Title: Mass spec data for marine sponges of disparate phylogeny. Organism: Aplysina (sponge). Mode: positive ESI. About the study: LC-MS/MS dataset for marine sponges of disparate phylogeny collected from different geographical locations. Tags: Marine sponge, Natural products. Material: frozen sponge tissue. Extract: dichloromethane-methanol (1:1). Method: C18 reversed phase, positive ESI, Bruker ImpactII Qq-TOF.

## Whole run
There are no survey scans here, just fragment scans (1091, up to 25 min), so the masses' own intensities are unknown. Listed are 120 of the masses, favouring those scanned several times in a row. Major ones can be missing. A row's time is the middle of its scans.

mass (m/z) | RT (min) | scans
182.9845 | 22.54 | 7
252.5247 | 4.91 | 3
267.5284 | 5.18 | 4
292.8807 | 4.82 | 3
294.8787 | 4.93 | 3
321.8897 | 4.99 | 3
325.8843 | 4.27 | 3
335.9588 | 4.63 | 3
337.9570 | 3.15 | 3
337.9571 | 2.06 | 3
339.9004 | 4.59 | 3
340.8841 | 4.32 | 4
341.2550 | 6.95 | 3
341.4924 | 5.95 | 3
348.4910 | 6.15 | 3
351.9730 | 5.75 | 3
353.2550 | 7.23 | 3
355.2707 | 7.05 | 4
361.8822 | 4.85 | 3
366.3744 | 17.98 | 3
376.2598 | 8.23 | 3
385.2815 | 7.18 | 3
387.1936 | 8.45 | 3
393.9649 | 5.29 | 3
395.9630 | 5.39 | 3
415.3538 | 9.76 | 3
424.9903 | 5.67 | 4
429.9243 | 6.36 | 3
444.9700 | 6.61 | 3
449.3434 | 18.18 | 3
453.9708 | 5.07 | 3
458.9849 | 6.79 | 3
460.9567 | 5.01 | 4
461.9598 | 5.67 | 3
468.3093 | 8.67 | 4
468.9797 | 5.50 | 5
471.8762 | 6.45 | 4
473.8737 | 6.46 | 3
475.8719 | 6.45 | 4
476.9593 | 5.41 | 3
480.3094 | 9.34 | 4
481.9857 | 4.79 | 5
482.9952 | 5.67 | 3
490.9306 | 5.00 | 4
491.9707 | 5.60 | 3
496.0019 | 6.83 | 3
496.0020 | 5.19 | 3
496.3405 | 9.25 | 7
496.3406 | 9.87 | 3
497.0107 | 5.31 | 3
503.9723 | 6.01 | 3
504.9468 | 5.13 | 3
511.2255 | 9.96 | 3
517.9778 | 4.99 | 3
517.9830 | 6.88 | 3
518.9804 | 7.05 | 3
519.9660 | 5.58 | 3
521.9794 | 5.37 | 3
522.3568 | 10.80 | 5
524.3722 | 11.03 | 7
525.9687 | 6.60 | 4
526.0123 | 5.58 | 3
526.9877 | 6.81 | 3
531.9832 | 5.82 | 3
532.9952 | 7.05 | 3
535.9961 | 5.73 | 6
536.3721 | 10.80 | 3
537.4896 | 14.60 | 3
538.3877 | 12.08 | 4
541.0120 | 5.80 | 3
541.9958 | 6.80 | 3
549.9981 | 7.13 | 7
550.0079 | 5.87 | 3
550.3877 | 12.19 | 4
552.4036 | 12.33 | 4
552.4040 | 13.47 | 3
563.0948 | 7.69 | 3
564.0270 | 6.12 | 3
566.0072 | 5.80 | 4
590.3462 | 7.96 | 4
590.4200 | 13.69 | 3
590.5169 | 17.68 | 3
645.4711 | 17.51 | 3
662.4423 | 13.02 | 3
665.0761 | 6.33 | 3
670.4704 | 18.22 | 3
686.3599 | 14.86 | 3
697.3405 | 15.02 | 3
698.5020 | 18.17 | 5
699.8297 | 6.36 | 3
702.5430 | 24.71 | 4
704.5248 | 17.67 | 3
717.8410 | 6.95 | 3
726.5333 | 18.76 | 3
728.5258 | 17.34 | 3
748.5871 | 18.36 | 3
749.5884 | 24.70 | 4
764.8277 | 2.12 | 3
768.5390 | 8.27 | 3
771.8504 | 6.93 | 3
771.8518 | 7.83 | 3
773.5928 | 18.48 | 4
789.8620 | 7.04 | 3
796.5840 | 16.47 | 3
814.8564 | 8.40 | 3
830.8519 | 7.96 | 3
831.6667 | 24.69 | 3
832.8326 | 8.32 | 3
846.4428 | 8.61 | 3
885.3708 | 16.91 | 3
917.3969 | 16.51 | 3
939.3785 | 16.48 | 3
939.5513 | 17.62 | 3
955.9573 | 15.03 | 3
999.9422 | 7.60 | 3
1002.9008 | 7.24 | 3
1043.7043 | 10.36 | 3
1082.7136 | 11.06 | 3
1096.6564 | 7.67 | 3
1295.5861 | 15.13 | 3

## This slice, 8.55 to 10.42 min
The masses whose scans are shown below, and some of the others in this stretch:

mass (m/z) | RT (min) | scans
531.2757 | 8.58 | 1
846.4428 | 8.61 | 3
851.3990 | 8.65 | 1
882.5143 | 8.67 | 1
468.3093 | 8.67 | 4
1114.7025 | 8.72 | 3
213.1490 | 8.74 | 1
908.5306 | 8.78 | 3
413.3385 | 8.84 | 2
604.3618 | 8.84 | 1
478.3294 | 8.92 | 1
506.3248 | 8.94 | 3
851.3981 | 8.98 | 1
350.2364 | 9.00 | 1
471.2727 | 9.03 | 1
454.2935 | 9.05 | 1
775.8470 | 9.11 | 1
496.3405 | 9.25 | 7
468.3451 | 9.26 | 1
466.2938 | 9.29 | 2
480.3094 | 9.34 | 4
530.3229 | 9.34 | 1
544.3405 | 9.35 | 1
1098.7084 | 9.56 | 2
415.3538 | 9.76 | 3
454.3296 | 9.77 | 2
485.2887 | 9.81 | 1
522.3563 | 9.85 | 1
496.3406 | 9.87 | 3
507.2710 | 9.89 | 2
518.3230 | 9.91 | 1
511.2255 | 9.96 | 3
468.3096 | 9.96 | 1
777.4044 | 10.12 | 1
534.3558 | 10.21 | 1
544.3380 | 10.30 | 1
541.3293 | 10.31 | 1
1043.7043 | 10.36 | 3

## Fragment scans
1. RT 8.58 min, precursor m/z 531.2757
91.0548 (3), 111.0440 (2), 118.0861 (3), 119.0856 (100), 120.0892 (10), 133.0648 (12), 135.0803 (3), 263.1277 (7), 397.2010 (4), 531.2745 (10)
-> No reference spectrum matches. Tentative formulas, best first: C25H43N2O8S+, score 0.14. By mass alone: 119.0856 C9H11+.

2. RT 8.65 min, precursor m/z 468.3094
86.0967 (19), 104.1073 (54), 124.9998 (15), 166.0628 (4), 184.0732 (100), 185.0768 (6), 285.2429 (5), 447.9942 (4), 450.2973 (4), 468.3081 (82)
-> LPC 14:0, C22H46NO7P, [M+H]+; lysophosphatidylcholine by its class-specific fragments.

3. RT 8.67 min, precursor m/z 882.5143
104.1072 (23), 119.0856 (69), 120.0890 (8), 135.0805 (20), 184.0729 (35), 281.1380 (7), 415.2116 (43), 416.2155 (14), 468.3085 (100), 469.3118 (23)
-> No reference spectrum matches. No confident formula. By mass alone: 119.0856 C9H11+, 104.1072 C5H14NO+.

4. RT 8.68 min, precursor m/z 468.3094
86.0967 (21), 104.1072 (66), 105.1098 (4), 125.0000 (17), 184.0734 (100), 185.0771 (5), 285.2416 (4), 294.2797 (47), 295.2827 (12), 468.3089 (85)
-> lysophosphatidylcholine; LPC 14:0; C22H46NO7P; [M+H]+.

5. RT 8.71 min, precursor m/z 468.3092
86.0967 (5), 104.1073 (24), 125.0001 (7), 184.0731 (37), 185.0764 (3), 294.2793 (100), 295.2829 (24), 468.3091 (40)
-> LPC 14:0, C22H46NO7P, [M+H]+; lysophosphatidylcholine by its class-specific fragments.

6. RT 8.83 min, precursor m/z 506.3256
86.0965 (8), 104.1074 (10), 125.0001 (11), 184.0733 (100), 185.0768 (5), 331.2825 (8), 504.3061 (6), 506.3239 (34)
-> Level 3: LPC 17:2 | C25H48NO7P | [M+H]+.

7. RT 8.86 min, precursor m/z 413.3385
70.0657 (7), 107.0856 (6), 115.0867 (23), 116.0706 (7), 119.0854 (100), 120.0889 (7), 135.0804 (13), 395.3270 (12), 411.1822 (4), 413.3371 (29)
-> Likely formula C23H44N2O4 ([M+H]+, ion C23H45N2O4+). Confidence 0.97.

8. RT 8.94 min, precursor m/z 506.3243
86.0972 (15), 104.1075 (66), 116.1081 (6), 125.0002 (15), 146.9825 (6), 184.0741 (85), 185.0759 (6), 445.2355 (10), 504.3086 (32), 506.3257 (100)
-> Likely formula C25H48NO7P ([M+H]+, ion C25H49NO7P+). Confidence 0.96.

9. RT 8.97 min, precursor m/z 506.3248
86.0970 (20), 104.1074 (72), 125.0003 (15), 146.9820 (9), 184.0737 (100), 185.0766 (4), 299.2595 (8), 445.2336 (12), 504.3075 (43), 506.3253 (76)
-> Likely formula C25H48NO7P ([M+H]+, ion C25H49NO7P+). Confidence 0.95. Likely class: Glycerophospholipids.

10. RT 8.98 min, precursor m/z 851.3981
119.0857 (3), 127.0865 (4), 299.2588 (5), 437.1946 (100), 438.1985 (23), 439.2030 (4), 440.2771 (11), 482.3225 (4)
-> Tentative composition C48H60NaO12+. Confidence 0.79.

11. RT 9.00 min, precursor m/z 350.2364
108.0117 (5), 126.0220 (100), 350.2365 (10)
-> Likely formula C17H35NO4S ([M+H]+, ion C17H36NO4S+). This scan alone may not settle the call. Confidence 0.86.

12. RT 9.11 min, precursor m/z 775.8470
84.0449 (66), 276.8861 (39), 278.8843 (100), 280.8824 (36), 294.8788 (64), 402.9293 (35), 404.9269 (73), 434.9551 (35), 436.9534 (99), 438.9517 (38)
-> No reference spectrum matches. No confident formula. By mass alone: 84.0449 C4H6NO+.

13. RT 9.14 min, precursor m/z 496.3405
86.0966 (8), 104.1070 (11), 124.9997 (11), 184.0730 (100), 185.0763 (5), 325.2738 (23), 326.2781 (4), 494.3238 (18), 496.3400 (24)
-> LPC 16:0, C24H50NO7P, [M+H]+; lysophosphatidylcholine by its class-specific fragments.

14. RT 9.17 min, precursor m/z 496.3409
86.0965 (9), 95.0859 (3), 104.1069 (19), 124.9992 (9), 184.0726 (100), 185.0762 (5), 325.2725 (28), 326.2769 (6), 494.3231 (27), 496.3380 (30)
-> lysophosphatidylcholine; LPC 16:0; C24H50NO7P; [M+H]+.

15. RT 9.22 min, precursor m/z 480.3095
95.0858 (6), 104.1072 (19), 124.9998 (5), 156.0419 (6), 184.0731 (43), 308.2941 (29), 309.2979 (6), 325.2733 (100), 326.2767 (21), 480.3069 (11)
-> Fragment formulas: 325.2733 C20H37O3+, 308.2941 C20H38NO+, 184.0731 C5H15NO4P+, 156.0419 C3H11NO4P+, 104.1072 C5H14NO+, 95.0858 C7H11+. [M+H]+ of LPC 15:1, C23H46NO7P (rule-based lipid annotation).

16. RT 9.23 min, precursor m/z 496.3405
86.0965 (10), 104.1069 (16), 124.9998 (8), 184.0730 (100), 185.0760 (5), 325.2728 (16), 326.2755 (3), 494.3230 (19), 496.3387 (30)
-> lysophosphatidylcholine; LPC 16:0; C24H50NO7P; [M+H]+.

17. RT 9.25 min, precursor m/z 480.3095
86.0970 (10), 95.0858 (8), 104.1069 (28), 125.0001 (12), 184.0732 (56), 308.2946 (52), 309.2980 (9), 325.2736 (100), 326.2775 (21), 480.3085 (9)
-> Peaks explained: 325.2736 C20H37O3+, 308.2946 C20H38NO+, 184.0732 C5H15NO4P+, 125.0001 C2H6O4P+, 104.1069 C5H14NO+, 86.0970 C5H12N+. LPC 15:1, C23H46NO7P, [M+H]+; lysophosphatidylcholine by its class-specific fragments.

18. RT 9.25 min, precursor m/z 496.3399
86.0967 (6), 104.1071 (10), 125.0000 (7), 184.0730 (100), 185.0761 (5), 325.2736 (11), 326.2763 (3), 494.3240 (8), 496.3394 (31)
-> Lipid: LPC 16:0 (C24H50NO7P, [M+H]+). Branching and the place of the chain on the backbone are not determined.

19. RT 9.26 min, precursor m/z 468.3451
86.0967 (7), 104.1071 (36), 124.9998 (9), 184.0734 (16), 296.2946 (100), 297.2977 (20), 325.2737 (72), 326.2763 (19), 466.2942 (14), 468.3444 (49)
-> A weak lead: LPC O-15:0, C23H50NO6P, [M+H]+. This scan alone may not settle the call. Confidence 0.63.

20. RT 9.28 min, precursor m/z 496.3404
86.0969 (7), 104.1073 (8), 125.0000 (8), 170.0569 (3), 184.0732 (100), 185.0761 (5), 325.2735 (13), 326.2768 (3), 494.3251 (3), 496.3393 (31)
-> Lipid: LPC 16:0 (C24H50NO7P, [M+H]+). The spectrum gives chain length, not branching or attachment site.

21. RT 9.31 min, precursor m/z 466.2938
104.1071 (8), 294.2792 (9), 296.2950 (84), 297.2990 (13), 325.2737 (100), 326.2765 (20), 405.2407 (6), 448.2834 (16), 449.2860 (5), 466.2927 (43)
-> Peaks explained: 448.2834 C22H43NO6P+, 405.2407 C20H38O6P+, 325.2737 C20H37O3+, 296.2950 C19H38NO+, 294.2792 C19H36NO+. Level 3: LPE 17:1 | C22H44NO7P | [M+H]+. Double-bond position and branching are not determined.

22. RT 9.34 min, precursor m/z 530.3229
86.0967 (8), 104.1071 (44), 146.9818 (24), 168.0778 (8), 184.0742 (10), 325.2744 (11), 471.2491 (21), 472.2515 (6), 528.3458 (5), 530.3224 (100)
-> Fragment formulas: 471.2491 C22H41NaO7P+, 325.2744 C20H37O3+, 146.9818 C2H5NaO4P+, 104.1071 C5H14NO+, 86.0967 C5H12N+. A weak lead: LPC 17:1, C25H50NO7P, [M+Na]+. Confidence 0.65.

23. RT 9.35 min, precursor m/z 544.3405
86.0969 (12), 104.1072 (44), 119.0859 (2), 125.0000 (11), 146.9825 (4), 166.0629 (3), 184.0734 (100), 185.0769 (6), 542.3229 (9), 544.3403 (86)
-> A weak lead: LPC 20:4, C28H50NO7P, [M+H]+. Confidence 0.61.

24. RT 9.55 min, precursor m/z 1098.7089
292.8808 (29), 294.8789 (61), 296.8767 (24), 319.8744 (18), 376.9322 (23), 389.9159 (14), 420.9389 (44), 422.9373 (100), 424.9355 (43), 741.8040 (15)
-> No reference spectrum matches. No confident formula.

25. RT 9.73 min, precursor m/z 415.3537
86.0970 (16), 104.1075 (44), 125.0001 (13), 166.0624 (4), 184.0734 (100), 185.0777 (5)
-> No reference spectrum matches. No confident formula. By mass alone: 104.1075 C5H14NO+, 86.0970 C5H12N+.

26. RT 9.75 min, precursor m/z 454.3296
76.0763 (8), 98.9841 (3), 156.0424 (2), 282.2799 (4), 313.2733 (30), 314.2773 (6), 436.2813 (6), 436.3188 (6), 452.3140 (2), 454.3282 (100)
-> Probably LPE O-17:0, C22H48NO6P, as [M+H]+. Confidence 0.70.

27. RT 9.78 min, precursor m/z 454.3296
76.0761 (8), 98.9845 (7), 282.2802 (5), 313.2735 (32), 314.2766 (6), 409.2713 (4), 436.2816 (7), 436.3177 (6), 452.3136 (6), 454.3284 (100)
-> Fragment formulas: 313.2735 C19H37O3+, 98.9845 H4O4P+, 76.0761 C3H10NO+. A weak lead: LPE O-17:0, C22H48NO6P, [M+H]+. Confidence 0.70.

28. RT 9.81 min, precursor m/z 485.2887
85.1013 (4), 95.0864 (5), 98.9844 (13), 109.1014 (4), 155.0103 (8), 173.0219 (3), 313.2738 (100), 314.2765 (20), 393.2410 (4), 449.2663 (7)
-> Assigned product ions: 449.2663 C22H42O7P+, 313.2738 C19H37O3+, 155.0103 C3H8O5P+, 109.1014 C8H13+. C22H45O9P, seen as [M+H]+: LPG 16:0.

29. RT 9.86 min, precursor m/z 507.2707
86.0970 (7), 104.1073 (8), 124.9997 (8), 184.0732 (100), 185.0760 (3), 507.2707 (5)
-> Elutes with scan 28, and together they fit one molecule, C22H45O9P, as [M+H]+ there and [M+Na]+ here. Without that clue: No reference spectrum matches. No confident formula. By mass alone: 104.1073 C5H14NO+, 86.0970 C5H12N+.

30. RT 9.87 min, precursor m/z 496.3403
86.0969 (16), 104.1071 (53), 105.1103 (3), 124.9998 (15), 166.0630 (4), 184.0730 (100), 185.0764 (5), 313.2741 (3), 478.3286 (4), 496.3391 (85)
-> Level 3: LPC 16:0 | C24H50NO7P | [M+H]+.

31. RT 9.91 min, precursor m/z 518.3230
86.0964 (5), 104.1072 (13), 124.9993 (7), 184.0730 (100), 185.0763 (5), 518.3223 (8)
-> Appears at about the same time as scan 30, and the two masses fit one molecule, C24H50NO7P, as [M+H]+ there and [M+Na]+ here. That would make the ion C24H50NNaO7P+.

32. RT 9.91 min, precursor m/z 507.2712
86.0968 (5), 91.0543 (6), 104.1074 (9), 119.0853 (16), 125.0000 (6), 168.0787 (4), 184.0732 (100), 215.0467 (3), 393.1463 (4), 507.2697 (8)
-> Elutes with scan 28, and the two masses fit one molecule, C22H45O9P, as [M+H]+ there and [M+Na]+ here. Going by this scan only: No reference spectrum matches. No confident formula. By mass alone: 119.0853 C9H11+, 104.1074 C5H14NO+, 91.0543 C7H7+, 86.0968 C5H12N+.

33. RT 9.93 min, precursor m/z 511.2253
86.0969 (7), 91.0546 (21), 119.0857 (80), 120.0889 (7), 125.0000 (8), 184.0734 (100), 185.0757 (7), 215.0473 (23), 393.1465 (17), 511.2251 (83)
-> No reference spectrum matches. Tentative formulas, best first: C21H40N2O8PS+, score 0.10. By mass alone: 119.0857 C9H11+, 91.0546 C7H7+, 86.0969 C5H12N+.

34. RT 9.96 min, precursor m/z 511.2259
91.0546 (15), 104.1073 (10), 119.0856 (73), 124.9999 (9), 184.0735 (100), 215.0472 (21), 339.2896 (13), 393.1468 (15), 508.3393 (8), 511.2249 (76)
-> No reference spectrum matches. No confident formula. By mass alone: 119.0856 C9H11+, 104.1073 C5H14NO+, 91.0546 C7H7+.

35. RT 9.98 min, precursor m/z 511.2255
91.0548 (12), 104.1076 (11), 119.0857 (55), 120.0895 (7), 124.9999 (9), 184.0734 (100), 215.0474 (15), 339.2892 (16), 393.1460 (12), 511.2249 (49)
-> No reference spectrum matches. No confident formula. By mass alone: 119.0857 C9H11+, 104.1076 C5H14NO+, 91.0548 C7H7+.

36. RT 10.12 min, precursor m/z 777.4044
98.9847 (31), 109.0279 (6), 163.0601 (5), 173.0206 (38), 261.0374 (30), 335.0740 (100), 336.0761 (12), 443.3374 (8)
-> Assigned ions: 335.0740 C14H16NaO8+, 261.0374 C11H10NaO6+, 173.0206 C8H6NaO3+, 163.0601 C6H11O5+, 109.0279 C6H5O2+. Tentative composition C39H62NaO14+. Confidence 0.50.

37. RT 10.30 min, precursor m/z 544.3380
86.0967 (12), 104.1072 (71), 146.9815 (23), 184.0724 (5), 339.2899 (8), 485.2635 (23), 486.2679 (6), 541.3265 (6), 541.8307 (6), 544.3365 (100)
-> [M+Na]+ of LPC 18:1, C26H52NO7P; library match, given at the level the spectrum supports.

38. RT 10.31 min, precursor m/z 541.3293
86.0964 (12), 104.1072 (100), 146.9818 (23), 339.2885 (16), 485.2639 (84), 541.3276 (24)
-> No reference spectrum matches. No confident formula. By mass alone: 104.1072 C5H14NO+, 86.0964 C5H12N+.

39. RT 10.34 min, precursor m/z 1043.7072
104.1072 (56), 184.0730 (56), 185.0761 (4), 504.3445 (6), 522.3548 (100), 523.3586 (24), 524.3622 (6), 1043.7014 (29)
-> Elutes with scan 37, and together they fit one molecule, C26H52NO7P, as [M+Na]+ there and [2M+H]+ here. That would make the ion C52H105N2O14P2+.

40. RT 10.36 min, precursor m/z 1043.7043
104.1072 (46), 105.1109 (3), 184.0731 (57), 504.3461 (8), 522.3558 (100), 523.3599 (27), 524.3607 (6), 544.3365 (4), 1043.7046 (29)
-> Comes out with scan 37, and together they fit one molecule, C26H52NO7P, as [M+Na]+ there and [2M+H]+ here. The ion is then C52H105N2O14P2+.

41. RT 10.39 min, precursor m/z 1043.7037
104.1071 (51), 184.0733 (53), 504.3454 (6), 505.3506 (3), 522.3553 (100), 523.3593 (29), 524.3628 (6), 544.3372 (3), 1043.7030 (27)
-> Appears at about the same time as scan 37, and the two masses fit one molecule, C26H52NO7P, as [M+Na]+ there and [2M+H]+ here. So this ion is probably C52H105N2O14P2+.

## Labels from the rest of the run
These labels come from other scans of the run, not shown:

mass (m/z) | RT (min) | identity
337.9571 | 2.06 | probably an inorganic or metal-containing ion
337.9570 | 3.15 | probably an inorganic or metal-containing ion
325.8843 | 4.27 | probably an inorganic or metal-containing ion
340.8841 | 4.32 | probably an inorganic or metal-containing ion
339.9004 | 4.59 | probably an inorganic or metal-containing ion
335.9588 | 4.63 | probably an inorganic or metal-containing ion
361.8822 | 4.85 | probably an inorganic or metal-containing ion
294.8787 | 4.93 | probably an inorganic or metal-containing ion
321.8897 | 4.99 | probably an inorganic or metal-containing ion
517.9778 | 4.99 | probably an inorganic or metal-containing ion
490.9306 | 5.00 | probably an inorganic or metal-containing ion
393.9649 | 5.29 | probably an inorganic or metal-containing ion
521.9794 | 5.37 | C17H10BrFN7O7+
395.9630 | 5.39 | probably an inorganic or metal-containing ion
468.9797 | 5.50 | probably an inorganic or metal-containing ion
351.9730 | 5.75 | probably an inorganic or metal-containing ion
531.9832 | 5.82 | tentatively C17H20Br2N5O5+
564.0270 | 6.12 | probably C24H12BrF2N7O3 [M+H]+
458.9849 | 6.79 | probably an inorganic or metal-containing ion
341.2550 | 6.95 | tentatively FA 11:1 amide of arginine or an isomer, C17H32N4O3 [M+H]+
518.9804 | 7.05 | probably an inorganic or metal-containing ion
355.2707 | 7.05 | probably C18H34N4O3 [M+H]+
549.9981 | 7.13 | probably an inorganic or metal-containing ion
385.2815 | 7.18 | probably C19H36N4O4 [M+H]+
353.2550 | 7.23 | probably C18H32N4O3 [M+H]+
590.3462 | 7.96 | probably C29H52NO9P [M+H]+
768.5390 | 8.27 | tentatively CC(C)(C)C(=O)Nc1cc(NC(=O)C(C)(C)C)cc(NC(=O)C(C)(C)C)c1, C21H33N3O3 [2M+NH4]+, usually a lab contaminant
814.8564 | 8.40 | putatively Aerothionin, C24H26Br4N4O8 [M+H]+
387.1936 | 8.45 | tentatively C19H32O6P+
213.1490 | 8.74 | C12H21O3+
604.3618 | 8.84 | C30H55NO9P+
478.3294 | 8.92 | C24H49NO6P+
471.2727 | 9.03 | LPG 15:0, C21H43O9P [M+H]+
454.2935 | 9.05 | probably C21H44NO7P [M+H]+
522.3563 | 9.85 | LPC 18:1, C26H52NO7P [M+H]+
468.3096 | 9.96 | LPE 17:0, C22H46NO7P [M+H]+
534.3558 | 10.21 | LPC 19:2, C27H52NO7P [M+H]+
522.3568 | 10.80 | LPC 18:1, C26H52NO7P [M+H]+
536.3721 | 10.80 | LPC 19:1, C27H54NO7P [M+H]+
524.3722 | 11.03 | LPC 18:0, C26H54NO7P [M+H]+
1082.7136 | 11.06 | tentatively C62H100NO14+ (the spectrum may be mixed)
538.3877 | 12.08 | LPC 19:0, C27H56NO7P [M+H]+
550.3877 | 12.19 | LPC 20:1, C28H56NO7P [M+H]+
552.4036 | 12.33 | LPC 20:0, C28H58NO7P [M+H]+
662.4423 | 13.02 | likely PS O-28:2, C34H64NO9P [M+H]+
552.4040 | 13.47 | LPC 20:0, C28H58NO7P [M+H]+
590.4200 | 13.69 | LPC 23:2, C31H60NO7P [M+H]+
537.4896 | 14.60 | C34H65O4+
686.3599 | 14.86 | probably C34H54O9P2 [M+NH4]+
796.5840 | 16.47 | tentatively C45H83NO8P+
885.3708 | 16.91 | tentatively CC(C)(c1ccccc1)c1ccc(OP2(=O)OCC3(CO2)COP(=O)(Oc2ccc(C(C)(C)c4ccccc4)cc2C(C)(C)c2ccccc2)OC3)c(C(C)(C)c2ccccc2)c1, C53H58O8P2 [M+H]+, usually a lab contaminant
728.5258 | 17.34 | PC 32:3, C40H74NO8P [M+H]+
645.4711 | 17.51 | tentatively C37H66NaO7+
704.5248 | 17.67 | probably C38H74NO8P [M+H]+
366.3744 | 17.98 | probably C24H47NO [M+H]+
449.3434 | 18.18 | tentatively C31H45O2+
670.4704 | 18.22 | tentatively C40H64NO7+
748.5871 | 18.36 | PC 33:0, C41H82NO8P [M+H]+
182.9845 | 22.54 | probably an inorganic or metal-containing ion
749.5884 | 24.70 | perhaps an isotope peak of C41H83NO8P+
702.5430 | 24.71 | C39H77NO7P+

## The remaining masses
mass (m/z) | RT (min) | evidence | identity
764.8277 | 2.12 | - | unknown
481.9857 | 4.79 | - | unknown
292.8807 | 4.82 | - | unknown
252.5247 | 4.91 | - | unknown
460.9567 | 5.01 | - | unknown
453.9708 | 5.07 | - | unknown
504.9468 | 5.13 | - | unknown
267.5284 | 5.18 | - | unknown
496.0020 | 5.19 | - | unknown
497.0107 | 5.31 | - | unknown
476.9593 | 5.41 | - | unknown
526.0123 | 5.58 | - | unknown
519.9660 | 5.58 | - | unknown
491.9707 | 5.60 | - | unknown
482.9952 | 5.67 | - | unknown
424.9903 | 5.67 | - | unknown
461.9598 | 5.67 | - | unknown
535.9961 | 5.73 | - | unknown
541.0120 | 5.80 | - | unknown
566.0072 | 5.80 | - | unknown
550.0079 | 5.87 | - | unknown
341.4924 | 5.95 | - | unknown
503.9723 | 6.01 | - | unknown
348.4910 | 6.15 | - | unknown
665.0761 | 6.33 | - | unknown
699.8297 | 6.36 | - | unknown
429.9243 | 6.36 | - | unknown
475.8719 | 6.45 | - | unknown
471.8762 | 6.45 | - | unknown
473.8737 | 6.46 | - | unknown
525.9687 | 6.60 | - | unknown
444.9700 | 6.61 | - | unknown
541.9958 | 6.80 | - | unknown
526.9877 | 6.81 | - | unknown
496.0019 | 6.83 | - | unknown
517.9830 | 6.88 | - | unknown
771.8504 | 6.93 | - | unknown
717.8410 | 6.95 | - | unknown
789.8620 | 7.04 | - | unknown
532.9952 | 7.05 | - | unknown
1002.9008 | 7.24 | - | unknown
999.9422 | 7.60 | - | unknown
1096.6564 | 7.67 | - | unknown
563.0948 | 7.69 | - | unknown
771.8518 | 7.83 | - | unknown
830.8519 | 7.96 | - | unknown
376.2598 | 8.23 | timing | probably [M+H]+ of the molecule that gives 768.5390 (C21H33N3O3), usually a lab contaminant
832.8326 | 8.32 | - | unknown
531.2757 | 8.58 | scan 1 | unknown
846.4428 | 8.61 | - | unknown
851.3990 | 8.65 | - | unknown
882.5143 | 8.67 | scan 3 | unknown
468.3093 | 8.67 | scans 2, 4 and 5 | LPC 14:0, C22H46NO7P [M+H]+
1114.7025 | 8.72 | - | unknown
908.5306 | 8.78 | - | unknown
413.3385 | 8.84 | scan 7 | probably C23H44N2O4 [M+H]+
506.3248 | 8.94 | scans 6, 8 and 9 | LPC 17:2, C25H48NO7P [M+H]+
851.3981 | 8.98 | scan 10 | tentatively C48H60NaO12+
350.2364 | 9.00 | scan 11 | probably C17H35NO4S [M+H]+
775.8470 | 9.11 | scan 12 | unknown
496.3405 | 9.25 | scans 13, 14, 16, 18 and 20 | LPC 16:0, C24H50NO7P [M+H]+
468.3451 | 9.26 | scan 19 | tentatively LPC O-15:0, C23H50NO6P [M+H]+
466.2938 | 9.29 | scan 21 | LPE 17:1, C22H44NO7P [M+H]+
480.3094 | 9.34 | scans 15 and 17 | LPC 15:1, C23H46NO7P [M+H]+
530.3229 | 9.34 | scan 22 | tentatively LPC 17:1, C25H50NO7P [M+Na]+, often an added standard
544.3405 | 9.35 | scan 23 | tentatively LPC 20:4, C28H50NO7P [M+H]+
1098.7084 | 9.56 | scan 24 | unknown
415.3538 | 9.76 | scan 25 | unknown
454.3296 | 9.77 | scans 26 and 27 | likely LPE O-17:0, C22H48NO6P [M+H]+
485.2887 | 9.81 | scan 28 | putatively LPG 16:0, C22H45O9P [M+H]+
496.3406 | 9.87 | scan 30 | LPC 16:0, C24H50NO7P [M+H]+
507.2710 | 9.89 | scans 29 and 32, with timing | probably [M+Na]+ of the molecule that gives 485.2887 (putatively LPG 16:0)
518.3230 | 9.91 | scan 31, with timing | probably [M+Na]+ of the molecule that gives 496.3406 (LPC 16:0)
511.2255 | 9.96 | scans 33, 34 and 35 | unknown
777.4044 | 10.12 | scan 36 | tentatively C39H62NaO14+
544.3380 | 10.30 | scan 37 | putatively LPC 18:1, C26H52NO7P [M+Na]+
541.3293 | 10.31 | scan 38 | unknown
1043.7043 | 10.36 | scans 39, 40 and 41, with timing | probably [2M+H]+ of the molecule that gives 544.3380 (putatively LPC 18:1)
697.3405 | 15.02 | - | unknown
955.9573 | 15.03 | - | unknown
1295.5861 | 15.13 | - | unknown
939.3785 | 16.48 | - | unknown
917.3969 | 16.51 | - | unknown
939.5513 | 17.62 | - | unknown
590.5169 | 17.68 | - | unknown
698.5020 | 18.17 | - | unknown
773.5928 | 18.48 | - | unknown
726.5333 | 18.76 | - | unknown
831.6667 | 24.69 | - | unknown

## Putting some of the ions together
- At 8.27 min, 2 masses probably come from one molecule, tentatively CC(C)(C)C(=O)Nc1cc(NC(=O)C(C)(C)C)cc(NC(=O)C(C)(C)C)c1 (C21H33N3O3), usually a lab contaminant: 768.5390 [2M+NH4]+ and 376.2598 [M+H]+.
- At 9.81 min, 2 masses probably come from one molecule, putatively LPG 16:0 (C22H45O9P): 485.2887 [M+H]+ and 507.2710 [M+Na]+.
- At 9.87 min, 2 masses probably come from one molecule, LPC 16:0 (C24H50NO7P): 496.3406 [M+H]+ and 518.3230 [M+Na]+.
- At 10.30 min, 2 masses probably come from one molecule, putatively LPC 18:1 (C26H52NO7P): 544.3380 [M+Na]+ and 1043.7043 [2M+H]+.